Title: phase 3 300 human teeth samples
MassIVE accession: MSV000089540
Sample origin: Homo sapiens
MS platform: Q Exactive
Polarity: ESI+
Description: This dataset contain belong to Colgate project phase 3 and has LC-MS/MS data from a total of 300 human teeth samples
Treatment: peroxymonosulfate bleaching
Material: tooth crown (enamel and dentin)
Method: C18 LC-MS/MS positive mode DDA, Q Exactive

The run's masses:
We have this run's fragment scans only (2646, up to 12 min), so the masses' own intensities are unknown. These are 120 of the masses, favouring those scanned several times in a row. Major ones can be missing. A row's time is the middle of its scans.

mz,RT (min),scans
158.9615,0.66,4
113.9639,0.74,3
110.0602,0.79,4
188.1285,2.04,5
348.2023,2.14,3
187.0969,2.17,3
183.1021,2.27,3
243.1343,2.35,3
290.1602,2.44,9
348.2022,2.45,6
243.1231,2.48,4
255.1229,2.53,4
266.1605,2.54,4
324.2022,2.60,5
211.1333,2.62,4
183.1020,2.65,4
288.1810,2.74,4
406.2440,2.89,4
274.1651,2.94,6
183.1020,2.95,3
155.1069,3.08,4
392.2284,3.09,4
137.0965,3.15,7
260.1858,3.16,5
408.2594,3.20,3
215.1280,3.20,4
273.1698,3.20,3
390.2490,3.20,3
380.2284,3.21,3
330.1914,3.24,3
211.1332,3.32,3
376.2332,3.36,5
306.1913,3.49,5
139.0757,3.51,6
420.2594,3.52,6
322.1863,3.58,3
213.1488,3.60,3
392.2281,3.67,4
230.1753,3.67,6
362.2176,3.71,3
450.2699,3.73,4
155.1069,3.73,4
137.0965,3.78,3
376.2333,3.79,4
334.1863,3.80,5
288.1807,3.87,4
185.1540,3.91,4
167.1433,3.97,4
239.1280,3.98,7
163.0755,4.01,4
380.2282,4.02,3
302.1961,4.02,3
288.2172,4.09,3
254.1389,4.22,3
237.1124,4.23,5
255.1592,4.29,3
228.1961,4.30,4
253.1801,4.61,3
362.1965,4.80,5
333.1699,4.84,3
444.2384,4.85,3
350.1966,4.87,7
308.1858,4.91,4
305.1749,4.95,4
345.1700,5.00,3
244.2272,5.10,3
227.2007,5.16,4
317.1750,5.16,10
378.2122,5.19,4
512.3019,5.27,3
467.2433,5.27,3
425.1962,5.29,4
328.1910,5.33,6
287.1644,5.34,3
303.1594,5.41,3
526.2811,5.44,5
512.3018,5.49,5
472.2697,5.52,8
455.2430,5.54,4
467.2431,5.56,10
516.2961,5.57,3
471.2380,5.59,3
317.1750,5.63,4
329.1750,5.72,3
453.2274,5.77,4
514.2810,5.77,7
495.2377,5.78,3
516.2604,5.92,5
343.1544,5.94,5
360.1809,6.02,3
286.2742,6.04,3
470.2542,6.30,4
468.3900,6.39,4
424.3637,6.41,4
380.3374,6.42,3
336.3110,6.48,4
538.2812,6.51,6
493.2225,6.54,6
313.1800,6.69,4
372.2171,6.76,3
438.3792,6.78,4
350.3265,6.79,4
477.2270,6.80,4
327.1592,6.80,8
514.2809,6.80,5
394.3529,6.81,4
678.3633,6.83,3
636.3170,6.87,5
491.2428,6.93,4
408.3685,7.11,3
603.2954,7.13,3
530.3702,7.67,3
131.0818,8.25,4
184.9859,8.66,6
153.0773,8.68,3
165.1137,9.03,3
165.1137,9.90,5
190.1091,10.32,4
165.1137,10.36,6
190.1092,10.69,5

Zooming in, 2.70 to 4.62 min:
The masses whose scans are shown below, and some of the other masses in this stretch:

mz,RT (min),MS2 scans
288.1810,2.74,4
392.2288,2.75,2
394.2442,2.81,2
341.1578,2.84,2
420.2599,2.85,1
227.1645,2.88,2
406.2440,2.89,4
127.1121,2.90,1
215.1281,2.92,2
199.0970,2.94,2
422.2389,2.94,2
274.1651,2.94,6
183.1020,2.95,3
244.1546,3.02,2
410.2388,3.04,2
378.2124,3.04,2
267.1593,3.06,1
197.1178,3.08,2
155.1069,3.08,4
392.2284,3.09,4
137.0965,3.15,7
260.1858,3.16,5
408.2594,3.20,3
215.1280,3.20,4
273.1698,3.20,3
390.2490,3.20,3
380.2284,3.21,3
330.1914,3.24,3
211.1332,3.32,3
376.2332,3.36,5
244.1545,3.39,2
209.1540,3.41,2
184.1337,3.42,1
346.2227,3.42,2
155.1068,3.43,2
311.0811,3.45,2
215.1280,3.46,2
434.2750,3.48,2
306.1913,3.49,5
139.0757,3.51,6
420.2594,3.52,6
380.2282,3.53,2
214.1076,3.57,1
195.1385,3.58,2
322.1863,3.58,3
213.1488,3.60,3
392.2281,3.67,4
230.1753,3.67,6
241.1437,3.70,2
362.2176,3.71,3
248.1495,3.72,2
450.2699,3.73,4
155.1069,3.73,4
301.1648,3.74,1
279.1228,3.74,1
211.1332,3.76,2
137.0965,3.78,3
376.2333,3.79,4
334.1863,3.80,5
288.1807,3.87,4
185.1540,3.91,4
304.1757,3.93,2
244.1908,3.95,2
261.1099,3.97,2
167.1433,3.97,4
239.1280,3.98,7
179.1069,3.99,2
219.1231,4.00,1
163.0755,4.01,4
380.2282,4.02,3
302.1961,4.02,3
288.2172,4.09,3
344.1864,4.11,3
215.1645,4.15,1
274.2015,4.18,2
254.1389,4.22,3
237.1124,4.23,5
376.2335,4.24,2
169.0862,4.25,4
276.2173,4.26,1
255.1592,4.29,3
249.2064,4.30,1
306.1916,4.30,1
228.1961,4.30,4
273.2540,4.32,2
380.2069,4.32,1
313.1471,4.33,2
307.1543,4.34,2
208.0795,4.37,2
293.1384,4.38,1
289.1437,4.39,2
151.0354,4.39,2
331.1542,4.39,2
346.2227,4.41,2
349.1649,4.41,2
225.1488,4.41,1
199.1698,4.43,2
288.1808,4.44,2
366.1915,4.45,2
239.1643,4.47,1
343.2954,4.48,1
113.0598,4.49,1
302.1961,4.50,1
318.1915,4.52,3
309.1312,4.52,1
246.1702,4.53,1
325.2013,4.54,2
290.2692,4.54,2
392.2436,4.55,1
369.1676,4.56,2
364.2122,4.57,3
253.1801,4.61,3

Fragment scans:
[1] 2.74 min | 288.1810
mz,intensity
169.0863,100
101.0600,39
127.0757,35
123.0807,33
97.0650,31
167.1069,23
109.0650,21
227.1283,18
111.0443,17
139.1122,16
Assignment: Ion C14H26NO5+, likely [M+NH4]+ of C14H22O5; structure open. Confidence 0.76.
Assigned peaks:
  227.1283 C12H19O4+
  169.0863 C9H13O3+
  167.1069 C10H15O2+
  139.1122 C9H15O+
  127.0757 C7H11O2+
  111.0443 C6H7O2+
  109.0650 C7H9O+
  101.0600 C5H9O2+
  97.0650 C6H9O+

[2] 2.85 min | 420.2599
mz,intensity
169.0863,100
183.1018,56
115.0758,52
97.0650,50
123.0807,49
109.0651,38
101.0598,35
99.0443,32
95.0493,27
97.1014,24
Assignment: Tentative composition C20H38NO8+. Confidence 0.81.
Assigned peaks:
  183.1018 C10H15O3+
  169.0863 C9H13O3+
  115.0758 C6H11O2+
  109.0651 C7H9O+
  101.0598 C5H9O2+
  99.0443 C5H7O2+
  97.1014 C7H13+
  97.0650 C6H9O+
  95.0493 C6H7O+

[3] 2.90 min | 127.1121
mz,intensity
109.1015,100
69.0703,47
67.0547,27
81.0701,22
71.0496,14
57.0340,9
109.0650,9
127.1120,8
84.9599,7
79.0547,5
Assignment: Ion formula C8H15O+; adduct and structure open. Confidence 1.00.
Assigned peaks:
  127.1120 precursor
  109.1015 C8H13+
  81.0701 C6H9+
  79.0547 C6H7+
  71.0496 C4H7O+
  69.0703 C5H9+
  67.0547 C5H7+
  57.0340 C3H5O+

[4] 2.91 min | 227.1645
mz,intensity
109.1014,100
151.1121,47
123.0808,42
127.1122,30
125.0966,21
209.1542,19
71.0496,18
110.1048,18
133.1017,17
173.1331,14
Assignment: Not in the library, but it fragments like 6-[(2Z)-pent-2-en-1-yl]oxan-2-one (CCC=CCC1CCCC(=O)O1) offset by +58.0419 = +C3H6O. That gives C13H22O3 ([M+H]+). Treat the relationship as a lead only.
Assigned peaks:
  209.1542 C13H21O2+
  151.1121 C10H15O+
  133.1017 C10H13+
  127.1122 C8H15O+
  125.0966 C8H13O+
  109.1014 C8H13+
  71.0496 C4H7O+

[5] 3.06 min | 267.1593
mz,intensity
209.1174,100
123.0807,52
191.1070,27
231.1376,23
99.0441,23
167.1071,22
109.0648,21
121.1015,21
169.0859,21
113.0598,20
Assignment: Ion formula C15H23O4+; adduct and structure open. Confidence 1.00.
Assigned peaks:
  231.1376 C15H19O2+
  209.1174 C12H17O3+
  191.1070 C12H15O2+
  169.0859 C9H13O3+
  167.1071 C10H15O2+
  121.1015 C9H13+
  113.0598 C6H9O2+
  109.0648 C7H9O+
  99.0441 C5H7O2+

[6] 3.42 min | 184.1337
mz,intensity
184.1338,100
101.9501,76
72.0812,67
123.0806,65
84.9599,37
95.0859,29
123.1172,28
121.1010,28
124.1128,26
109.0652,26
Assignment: Ion formula C10H18NO2+; adduct and structure open. Confidence 0.98.
Assigned peaks:
  184.1338 precursor
  124.1128 C8H14N+
  123.1172 C9H15+
  121.1010 C9H13+
  109.0652 C7H9O+
  95.0859 C7H11+
  72.0812 C4H10N+

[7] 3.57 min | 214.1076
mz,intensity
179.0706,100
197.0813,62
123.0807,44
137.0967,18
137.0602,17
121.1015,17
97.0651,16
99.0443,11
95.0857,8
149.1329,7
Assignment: Ion formula C10H16NO4+; adduct and structure open. Confidence 1.00.
Assigned peaks:
  197.0813 C10H13O4+
  179.0706 C10H11O3+
  137.0967 C9H13O+
  137.0602 C8H9O2+
  121.1015 C9H13+
  99.0443 C5H7O2+
  97.0651 C6H9O+
  95.0857 C7H11+

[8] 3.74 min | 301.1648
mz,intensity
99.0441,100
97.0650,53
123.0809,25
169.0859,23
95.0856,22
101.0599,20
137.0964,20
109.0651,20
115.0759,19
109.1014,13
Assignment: Ion formula C15H25O6+; adduct and structure open. Confidence 0.92.
Assigned peaks:
  169.0859 C9H13O3+
  137.0964 C9H13O+
  115.0759 C6H11O2+
  109.1014 C8H13+
  109.0651 C7H9O+
  101.0599 C5H9O2+
  99.0441 C5H7O2+
  97.0650 C6H9O+
  95.0856 C7H11+

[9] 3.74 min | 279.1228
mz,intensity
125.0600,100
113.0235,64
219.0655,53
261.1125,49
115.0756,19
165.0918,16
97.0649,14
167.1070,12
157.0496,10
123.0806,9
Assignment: Ion C15H19O5+, likely [M+H]+ of C15H18O5; structure open. Confidence 0.86.
Assigned peaks:
  261.1125 C15H17O4+
  219.0655 C12H11O4+
  167.1070 C10H15O2+
  165.0918 C10H13O2+
  157.0496 C7H9O4+
  125.0600 C7H9O2+
  115.0756 C6H11O2+
  113.0235 C5H5O3+
  97.0649 C6H9O+

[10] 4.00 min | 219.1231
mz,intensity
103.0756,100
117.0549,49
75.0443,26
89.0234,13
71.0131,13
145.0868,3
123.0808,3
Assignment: Ion C10H19O5+, likely [M+H]+ of C10H18O5; structure open. Confidence 0.95.
Chance of each structure for C10H18O5 [M+H]+:
  diethyl 2-ethoxy-2-methylpropanedioate, CCOC(=O)C(C)(OCC)C(=O)OCC, p=7%
  ethyl 4,4-diethoxy-2-oxobutanoate, CCOC(=O)C(=O)CC(OCC)OCC, p=7%
  ethyl 4,4-diethoxy-3-oxobutanoate, CCOC(=O)CC(=O)C(OCC)OCC, p=4%
  none of these, p=82%
Assigned peaks:
  117.0549 C5H9O3+
  103.0756 C5H11O2+
  89.0234 C3H5O3+
  75.0443 C3H7O2+
  71.0131 C3H3O2+

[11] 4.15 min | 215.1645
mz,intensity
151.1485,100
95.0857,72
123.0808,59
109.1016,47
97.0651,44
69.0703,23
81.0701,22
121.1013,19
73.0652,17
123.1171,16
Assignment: Ion C12H23O3+, likely [M+H]+ of C12H22O3; structure open. Confidence 0.96.
Assigned peaks:
  151.1485 C11H19+
  123.1171 C9H15+
  121.1013 C9H13+
  109.1016 C8H13+
  97.0651 C6H9O+
  95.0857 C7H11+
  81.0701 C6H9+
  73.0652 C4H9O+
  69.0703 C5H9+

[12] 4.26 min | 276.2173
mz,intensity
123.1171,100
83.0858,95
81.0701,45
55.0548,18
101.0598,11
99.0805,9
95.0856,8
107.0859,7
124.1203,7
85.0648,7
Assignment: Ion C14H30NO4+, likely [M+NH4]+ of C14H26O4; structure open. Confidence 0.95.
Assigned peaks:
  123.1171 C9H15+
  107.0859 C8H11+
  101.0598 C5H9O2+
  99.0805 C6H11O+
  95.0856 C7H11+
  85.0648 C5H9O+
  83.0858 C6H11+
  81.0701 C6H9+
  55.0548 C4H7+

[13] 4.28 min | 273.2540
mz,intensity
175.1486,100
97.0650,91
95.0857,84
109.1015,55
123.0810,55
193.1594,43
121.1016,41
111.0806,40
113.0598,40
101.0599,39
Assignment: Formula candidates: C15H33N2O2+, score 0.38. Small ions: 109.1015 C8H13+, 101.0599 C5H9O2+, 95.0857 C7H11+.

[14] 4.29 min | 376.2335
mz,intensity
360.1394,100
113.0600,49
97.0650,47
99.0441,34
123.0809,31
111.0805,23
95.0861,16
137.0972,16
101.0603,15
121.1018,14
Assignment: Ion C18H34NO7+, likely [M+NH4]+ of C18H30O7; structure open. Confidence 0.85.
Assigned peaks:
  137.0972 C9H13O+
  121.1018 C9H13+
  113.0600 C6H9O2+
  111.0805 C7H11O+
  101.0603 C5H9O2+
  99.0441 C5H7O2+
  97.0650 C6H9O+
  95.0861 C7H11+

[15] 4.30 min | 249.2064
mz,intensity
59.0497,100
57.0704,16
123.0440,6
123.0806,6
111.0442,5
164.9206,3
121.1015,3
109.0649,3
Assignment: Ion C13H29O4+, likely [M+H]+ of C13H28O4; structure open. Confidence 0.96. Class: Organooxygen compounds.
Chance of each structure for C13H28O4 [M+H]+:
  Tri(propylene glycol) butyl ether, CCCCOCC(C)OCC(C)OCC(C)O, p=11%
  2-[2-(2-butoxypropoxy)propoxy]propan-1-ol, CCCCOC(C)COC(C)COC(C)CO, p=4%
  3-[3-(3-butoxypropoxy)propoxy]propan-1-ol, CCCCOCCCOCCCOCCCO, p=3%
  none of these, p=82%
Assigned peaks:
  59.0497 C3H7O+
  57.0704 C4H9+

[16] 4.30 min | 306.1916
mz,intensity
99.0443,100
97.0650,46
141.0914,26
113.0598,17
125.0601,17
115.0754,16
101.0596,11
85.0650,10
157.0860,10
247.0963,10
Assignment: Ion C14H28NO6+, likely [M+NH4]+ of C14H24O6; structure open. Confidence 0.81.
Assigned peaks:
  157.0860 C8H13O3+
  141.0914 C8H13O2+
  125.0601 C7H9O2+
  115.0754 C6H11O2+
  113.0598 C6H9O2+
  101.0596 C5H9O2+
  99.0443 C5H7O2+
  97.0650 C6H9O+
  85.0650 C5H9O+

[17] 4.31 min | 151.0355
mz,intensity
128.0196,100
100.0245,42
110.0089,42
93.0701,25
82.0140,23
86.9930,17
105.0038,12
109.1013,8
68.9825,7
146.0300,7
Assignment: Reads as magnesium adduct ion (MgC5H7N2O2+). Confidence 0.79.

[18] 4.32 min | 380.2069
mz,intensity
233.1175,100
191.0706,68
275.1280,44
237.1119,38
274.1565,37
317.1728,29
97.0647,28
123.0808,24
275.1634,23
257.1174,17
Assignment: Ion C20H30NO6+, likely [M+NH4]+ of C20H26O6; structure open. Confidence 0.93.
Assigned peaks:
  275.1280 C16H19O4+
  274.1565 C17H22O3+•
  237.1119 C13H17O4+
  233.1175 C14H17O3+
  191.0706 C11H11O3+
  97.0647 C6H9O+

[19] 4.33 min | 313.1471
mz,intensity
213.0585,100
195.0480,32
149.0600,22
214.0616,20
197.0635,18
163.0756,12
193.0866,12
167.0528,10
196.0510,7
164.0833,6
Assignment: Formula candidates: C16H25O4S+, score 0.79. If C16H25O4S+: fragments: 213.0585 C10H13O3S+, 197.0635 C10H13O2S+, 195.0480 C10H11O2S+, 193.0866 C11H13O3+, 167.0528 C9H11OS+, 163.0756 C10H11O2+, 149.0600 C9H9O2+.

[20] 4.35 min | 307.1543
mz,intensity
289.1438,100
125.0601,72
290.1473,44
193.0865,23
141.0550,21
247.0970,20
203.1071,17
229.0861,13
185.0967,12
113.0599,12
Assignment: Ion C17H23O5+, likely [M+H]+ of C17H22O5; structure open. Confidence 0.89.
Assigned peaks:
  289.1438 C17H21O4+
  247.0970 C14H15O4+
  229.0861 C14H13O3+
  203.1071 C13H15O2+
  193.0865 C11H13O3+
  185.0967 C13H13O+
  141.0550 C7H9O3+
  125.0601 C7H9O2+
  113.0599 C6H9O2+

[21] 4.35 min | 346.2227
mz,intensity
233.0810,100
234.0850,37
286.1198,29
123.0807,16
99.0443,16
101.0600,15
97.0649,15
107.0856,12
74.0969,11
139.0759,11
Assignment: Tentative composition C17H32NO6+. Much of the strong signal is not assigned to this ion.

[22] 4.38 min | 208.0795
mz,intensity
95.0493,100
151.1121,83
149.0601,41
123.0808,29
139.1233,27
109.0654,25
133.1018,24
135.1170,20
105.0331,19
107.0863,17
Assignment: Tentative composition C11H14NOS+. Confidence 0.53.
Assigned peaks:
  133.1018 C10H13+
  109.0654 C7H9O+
  107.0863 C8H11+
  105.0331 C7H5O+
  95.0493 C6H7O+

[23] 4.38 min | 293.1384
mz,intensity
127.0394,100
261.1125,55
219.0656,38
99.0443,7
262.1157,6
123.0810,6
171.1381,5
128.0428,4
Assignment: Tentative composition C16H21O5+. Confidence 0.55.
Assigned peaks:
  261.1125 C15H17O4+
  219.0656 C12H11O4+
  127.0394 C6H7O3+
  99.0443 C5H7O2+

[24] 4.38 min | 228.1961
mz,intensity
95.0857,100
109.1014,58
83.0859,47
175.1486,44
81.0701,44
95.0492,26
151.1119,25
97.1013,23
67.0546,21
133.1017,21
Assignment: Ion formula C13H26NO2+; adduct and structure open. Confidence 1.00. Class: Fatty Acyls.
Assigned peaks:
  175.1486 C13H19+
  151.1119 C10H15O+
  133.1017 C10H13+
  109.1014 C8H13+
  97.1013 C7H13+
  95.0857 C7H11+
  95.0492 C6H7O+
  83.0859 C6H11+
  81.0701 C6H9+
  67.0546 C5H7+

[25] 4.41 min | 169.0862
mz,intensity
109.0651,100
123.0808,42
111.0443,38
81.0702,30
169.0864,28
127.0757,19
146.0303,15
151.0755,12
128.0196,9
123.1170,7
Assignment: Ion formula C9H13O3+; adduct and structure open. Confidence 1.00.
Assigned peaks:
  169.0864 precursor
  151.0755 C9H11O2+
  127.0757 C7H11O2+
  111.0443 C6H7O2+
  109.0651 C7H9O+
  81.0702 C6H9+

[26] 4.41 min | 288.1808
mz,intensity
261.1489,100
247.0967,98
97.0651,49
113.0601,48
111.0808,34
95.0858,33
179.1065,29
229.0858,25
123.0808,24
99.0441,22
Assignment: Tentative composition C14H26NO5+. This scan alone may not settle the call. Confidence 0.86.
Assigned peaks:
  179.1065 C11H15O2+
  113.0601 C6H9O2+
  111.0808 C7H11O+
  99.0441 C5H7O2+
  97.0651 C6H9O+
  95.0858 C7H11+

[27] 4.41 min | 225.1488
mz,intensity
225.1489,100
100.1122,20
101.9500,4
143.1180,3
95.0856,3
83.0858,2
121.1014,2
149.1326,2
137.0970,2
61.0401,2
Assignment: Ion C13H21O3+, likely [M+H]+ of C13H20O3; structure open.

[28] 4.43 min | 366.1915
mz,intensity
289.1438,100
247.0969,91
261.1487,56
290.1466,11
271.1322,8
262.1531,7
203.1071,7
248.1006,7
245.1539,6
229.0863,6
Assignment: Ion C19H28NO6+, likely [M+NH4]+ of C19H24O6; structure open. Confidence 0.96.
Assigned peaks:
  289.1438 C17H21O4+
  261.1487 C16H21O3+
  247.0969 C14H15O4+
  245.1539 C16H21O2+
  203.1071 C13H15O2+

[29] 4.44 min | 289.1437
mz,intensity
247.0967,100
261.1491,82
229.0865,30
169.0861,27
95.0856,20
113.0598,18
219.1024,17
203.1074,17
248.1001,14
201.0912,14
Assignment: Comes out with scan 20, and together they fit one molecule, C17H22O5, as [M+H]+ there and [M+H-H2O]+ here. The ion is then C17H21O4+.
Assigned peaks:
  261.1491 C16H21O3+
  247.0967 C14H15O4+
  229.0865 C14H13O3+
  219.1024 C13H15O3+
  203.1074 C13H15O2+
  201.0912 C13H13O2+
  169.0861 C9H13O3+
  113.0598 C6H9O2+
  95.0856 C7H11+

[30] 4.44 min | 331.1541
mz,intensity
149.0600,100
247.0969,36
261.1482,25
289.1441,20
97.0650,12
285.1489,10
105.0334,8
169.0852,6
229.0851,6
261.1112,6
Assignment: Ion formula C19H23O5+; adduct and structure open. Confidence 0.99.
Assigned peaks:
  289.1441 C17H21O4+
  285.1489 C18H21O3+
  261.1482 C16H21O3+
  247.0969 C14H15O4+
  149.0600 C9H9O2+
  105.0334 C7H5O+
  97.0650 C6H9O+

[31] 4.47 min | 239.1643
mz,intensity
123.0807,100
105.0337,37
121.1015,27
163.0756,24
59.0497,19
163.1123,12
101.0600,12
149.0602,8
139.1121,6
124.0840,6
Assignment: Ion C14H23O3+, likely [M+H]+ of C14H22O3; structure open. Confidence 0.90.
Assigned peaks:
  163.1123 C11H15O+
  139.1121 C9H15O+
  121.1015 C9H13+
  105.0337 C7H5O+
  101.0600 C5H9O2+
  59.0497 C3H7O+

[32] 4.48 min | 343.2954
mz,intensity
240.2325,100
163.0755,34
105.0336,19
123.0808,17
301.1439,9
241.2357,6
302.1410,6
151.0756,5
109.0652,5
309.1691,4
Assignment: Ion formula C19H39N2O3+; adduct and structure open. Confidence 1.00. Class: Carboxylic acids and derivatives.
Assigned peaks:
  240.2325 C15H30NO+
  163.0755 C10H11O2+
  151.0756 C9H11O2+
  109.0652 C7H9O+
  105.0336 C7H5O+

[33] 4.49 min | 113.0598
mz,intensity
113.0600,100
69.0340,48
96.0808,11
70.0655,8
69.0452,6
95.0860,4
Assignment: Small ions: 69.0452 C3H5N2+, 69.0340 C4H5O+.

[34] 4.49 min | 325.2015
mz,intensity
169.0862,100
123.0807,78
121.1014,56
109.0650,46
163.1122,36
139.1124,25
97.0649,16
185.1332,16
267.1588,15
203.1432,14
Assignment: Ion formula C18H29O5+; adduct and structure open. Confidence 0.99.
Assigned peaks:
  267.1588 C15H23O4+
  203.1432 C14H19O+
  169.0862 C9H13O3+
  163.1122 C11H15O+
  139.1124 C9H15O+
  121.1014 C9H13+
  109.0650 C7H9O+
  97.0649 C6H9O+

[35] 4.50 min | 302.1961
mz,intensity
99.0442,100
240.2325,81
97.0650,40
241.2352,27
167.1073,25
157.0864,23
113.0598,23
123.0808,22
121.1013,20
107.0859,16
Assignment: Ion C15H28NO5+, likely [M+NH4]+ of C15H24O5; structure open. Confidence 0.90.
Assigned peaks:
  167.1073 C10H15O2+
  157.0864 C8H13O3+
  121.1013 C9H13+
  113.0598 C6H9O2+
  107.0859 C8H11+
  99.0442 C5H7O2+
  97.0650 C6H9O+

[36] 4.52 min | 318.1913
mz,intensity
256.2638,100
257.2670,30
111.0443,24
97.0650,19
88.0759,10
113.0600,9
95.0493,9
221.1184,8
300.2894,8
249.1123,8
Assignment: Tentative composition C15H28NO6+. This scan alone may not settle the call.

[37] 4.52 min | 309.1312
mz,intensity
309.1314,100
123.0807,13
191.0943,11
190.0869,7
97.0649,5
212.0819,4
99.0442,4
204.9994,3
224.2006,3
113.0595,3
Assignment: Ion C14H22NaO6+, likely [M+Na]+ of C14H22O6; structure open. Another ion of the same compound would help confirm this. Confidence 0.74.
Assigned peaks:
  309.1314 precursor
  113.0595 C6H9O2+
  99.0442 C5H7O2+
  97.0649 C6H9O+

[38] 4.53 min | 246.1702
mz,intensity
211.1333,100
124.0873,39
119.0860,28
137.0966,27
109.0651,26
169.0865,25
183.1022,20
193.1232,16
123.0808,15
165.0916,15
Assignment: Ion C12H24NO4+, likely [M+NH4]+ of C12H20O4; structure open. Confidence 0.99.
Assigned peaks:
  211.1333 C12H19O3+
  193.1232 C12H17O2+
  183.1022 C10H15O3+
  169.0865 C9H13O3+
  165.0916 C10H13O2+
  137.0966 C9H13O+
  119.0860 C9H11+
  109.0651 C7H9O+

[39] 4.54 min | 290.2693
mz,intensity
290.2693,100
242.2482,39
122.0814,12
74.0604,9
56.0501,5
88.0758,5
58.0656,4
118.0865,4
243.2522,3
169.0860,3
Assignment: Ion formula C16H36NO3+; adduct and structure open. Confidence 0.99. Class: Organonitrogen compounds.
Assigned peaks:
  290.2693 precursor
  242.2482 C15H32NO+
  122.0814 C4H12NO3+
  118.0865 C5H12NO2+
  88.0758 C4H10NO+
  74.0604 C3H8NO+
  58.0656 C3H8N+
  56.0501 C3H6N+

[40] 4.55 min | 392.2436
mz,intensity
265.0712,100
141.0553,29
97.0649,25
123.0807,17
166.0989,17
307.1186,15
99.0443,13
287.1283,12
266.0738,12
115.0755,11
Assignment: Tentative composition C22H34NO5+. Much of the strong signal is not assigned to this ion.

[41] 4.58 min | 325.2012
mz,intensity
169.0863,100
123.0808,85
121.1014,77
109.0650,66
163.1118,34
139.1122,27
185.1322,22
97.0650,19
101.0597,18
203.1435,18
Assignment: Ion formula C18H29O5+; adduct and structure open. Confidence 0.99.
Assigned peaks:
  203.1435 C14H19O+
  169.0863 C9H13O3+
  163.1118 C11H15O+
  139.1122 C9H15O+
  121.1014 C9H13+
  109.0650 C7H9O+
  101.0597 C5H9O2+
  97.0650 C6H9O+

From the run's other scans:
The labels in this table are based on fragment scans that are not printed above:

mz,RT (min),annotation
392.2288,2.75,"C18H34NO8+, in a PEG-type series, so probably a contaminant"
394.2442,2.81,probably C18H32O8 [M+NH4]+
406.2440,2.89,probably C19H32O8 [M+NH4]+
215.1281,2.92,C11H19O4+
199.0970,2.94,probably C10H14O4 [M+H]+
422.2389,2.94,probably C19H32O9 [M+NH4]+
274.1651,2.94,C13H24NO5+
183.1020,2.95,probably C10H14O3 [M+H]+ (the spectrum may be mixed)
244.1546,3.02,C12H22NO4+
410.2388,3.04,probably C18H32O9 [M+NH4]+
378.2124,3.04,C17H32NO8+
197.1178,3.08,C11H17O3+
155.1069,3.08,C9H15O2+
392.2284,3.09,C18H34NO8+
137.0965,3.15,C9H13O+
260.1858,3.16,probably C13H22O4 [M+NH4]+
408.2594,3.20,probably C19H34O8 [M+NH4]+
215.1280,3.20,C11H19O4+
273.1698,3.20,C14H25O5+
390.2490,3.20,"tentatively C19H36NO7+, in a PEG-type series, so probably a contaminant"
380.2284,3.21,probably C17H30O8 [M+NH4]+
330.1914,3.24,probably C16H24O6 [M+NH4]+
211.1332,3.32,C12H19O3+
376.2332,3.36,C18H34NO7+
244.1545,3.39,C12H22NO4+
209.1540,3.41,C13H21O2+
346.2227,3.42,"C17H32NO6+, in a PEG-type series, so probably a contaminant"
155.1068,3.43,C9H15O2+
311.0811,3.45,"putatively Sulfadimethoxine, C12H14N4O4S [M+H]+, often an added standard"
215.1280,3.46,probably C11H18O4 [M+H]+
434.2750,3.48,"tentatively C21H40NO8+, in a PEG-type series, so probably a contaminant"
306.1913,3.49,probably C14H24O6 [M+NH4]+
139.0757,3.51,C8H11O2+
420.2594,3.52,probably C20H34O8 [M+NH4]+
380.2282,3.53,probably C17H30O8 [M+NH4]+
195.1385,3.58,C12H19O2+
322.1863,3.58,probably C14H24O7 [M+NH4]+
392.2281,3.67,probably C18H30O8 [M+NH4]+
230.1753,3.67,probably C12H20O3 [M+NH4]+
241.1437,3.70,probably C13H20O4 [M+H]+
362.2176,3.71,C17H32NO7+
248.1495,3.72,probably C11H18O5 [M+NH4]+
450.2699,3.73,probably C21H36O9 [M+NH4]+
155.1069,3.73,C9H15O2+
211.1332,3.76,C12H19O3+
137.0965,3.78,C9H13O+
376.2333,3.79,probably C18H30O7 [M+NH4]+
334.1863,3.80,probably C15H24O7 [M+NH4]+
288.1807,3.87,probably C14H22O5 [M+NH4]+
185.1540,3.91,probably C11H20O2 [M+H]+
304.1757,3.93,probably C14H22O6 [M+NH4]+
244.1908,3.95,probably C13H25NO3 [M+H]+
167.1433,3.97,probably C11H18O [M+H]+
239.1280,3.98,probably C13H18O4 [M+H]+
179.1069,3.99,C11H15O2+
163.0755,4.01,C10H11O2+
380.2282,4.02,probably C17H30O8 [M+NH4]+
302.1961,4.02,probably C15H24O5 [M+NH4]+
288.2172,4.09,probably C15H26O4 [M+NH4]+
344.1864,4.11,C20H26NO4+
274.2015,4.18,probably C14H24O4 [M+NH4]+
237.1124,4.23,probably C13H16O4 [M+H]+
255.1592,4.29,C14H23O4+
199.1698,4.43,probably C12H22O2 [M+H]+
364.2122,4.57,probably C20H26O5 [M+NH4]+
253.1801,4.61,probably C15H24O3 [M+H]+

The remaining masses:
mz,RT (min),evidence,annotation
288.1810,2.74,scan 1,probably C14H22O5 [M+NH4]+
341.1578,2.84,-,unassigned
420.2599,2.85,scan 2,tentatively C20H38NO8+
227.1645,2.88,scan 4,probably C13H22O3 [M+H]+
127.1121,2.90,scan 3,C8H15O+
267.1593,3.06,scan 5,C15H23O4+
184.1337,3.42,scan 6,C10H18NO2+
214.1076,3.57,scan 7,C10H16NO4+
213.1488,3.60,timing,probably [M+H]+ of the molecule that gives 230.1753 (C12H20O3)
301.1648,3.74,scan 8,C15H25O6+
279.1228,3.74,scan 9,probably C15H18O5 [M+H]+
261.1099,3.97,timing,probably [M+Na]+ of the molecule that gives 239.1280 (C13H18O4)
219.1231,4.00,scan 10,probably C10H18O5 [M+H]+
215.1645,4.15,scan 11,probably C12H22O3 [M+H]+
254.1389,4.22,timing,probably [M+NH4]+ of the molecule that gives 237.1124 (C13H16O4)
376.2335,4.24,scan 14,probably C18H30O7 [M+NH4]+
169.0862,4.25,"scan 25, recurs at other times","C9H13O3+ (perhaps background, or a peak's tail)"
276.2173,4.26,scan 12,probably C14H26O4 [M+NH4]+
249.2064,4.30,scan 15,probably C13H28O4 [M+H]+
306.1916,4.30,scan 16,probably C14H24O6 [M+NH4]+
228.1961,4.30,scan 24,C13H26NO2+
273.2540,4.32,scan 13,unassigned
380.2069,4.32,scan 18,probably C20H26O6 [M+NH4]+
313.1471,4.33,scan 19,unassigned
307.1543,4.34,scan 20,probably C17H22O5 [M+H]+
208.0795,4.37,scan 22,tentatively C11H14NOS+
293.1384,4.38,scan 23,tentatively C16H21O5+
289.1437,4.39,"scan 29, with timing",probably [M+H-H2O]+ of the molecule that gives 307.1543 (C17H22O5)
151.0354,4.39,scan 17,probably a magnesium adduct ion
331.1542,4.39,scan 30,C19H23O5+
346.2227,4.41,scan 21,tentatively C17H32NO6+ (the spectrum may be mixed)
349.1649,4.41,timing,probably [M+H]+ of the molecule that gives 366.1915 (C19H24O6)
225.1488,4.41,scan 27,probably C13H20O3 [M+H]+
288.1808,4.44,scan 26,tentatively C14H26NO5+
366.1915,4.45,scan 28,probably C19H24O6 [M+NH4]+
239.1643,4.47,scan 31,probably C14H22O3 [M+H]+
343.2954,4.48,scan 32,C19H39N2O3+
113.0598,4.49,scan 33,unassigned
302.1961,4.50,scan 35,probably C15H24O5 [M+NH4]+
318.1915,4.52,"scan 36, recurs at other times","tentatively C15H28NO6+ (perhaps background, or a peak's tail)"
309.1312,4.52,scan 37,probably C14H22O6 [M+Na]+
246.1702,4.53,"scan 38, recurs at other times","probably C12H20O4 [M+NH4]+ (perhaps background, or a peak's tail)"
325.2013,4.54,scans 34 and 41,C18H29O5+
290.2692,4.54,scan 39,C16H36NO3+
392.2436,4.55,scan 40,tentatively C22H34NO5+ (the spectrum may be mixed)
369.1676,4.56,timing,probably [M+Na]+ of the molecule that gives 364.2122 (C20H26O5)

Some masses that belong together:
- At 3.67 min, 2 masses probably come from one molecule, C12H20O3: 230.1753 [M+NH4]+ and 213.1488 [M+H]+.
- At 3.98 min, 2 masses probably come from one molecule, C13H18O4: 239.1280 [M+H]+ and 261.1099 [M+Na]+.
- At 4.23 min, 2 masses probably come from one molecule, C13H16O4: 237.1124 [M+H]+ and 254.1389 [M+NH4]+.
- At 4.34 min, 2 masses probably come from one molecule, C17H22O5: 307.1543 [M+H]+ and 289.1437 [M+H-H2O]+.
- At 4.45 min, 2 masses probably come from one molecule, C19H24O6: 366.1915 [M+NH4]+ and 349.1649 [M+H]+.
- At 4.57 min, 2 masses probably come from one molecule, C20H26O5: 364.2122 [M+NH4]+ and 369.1676 [M+Na]+.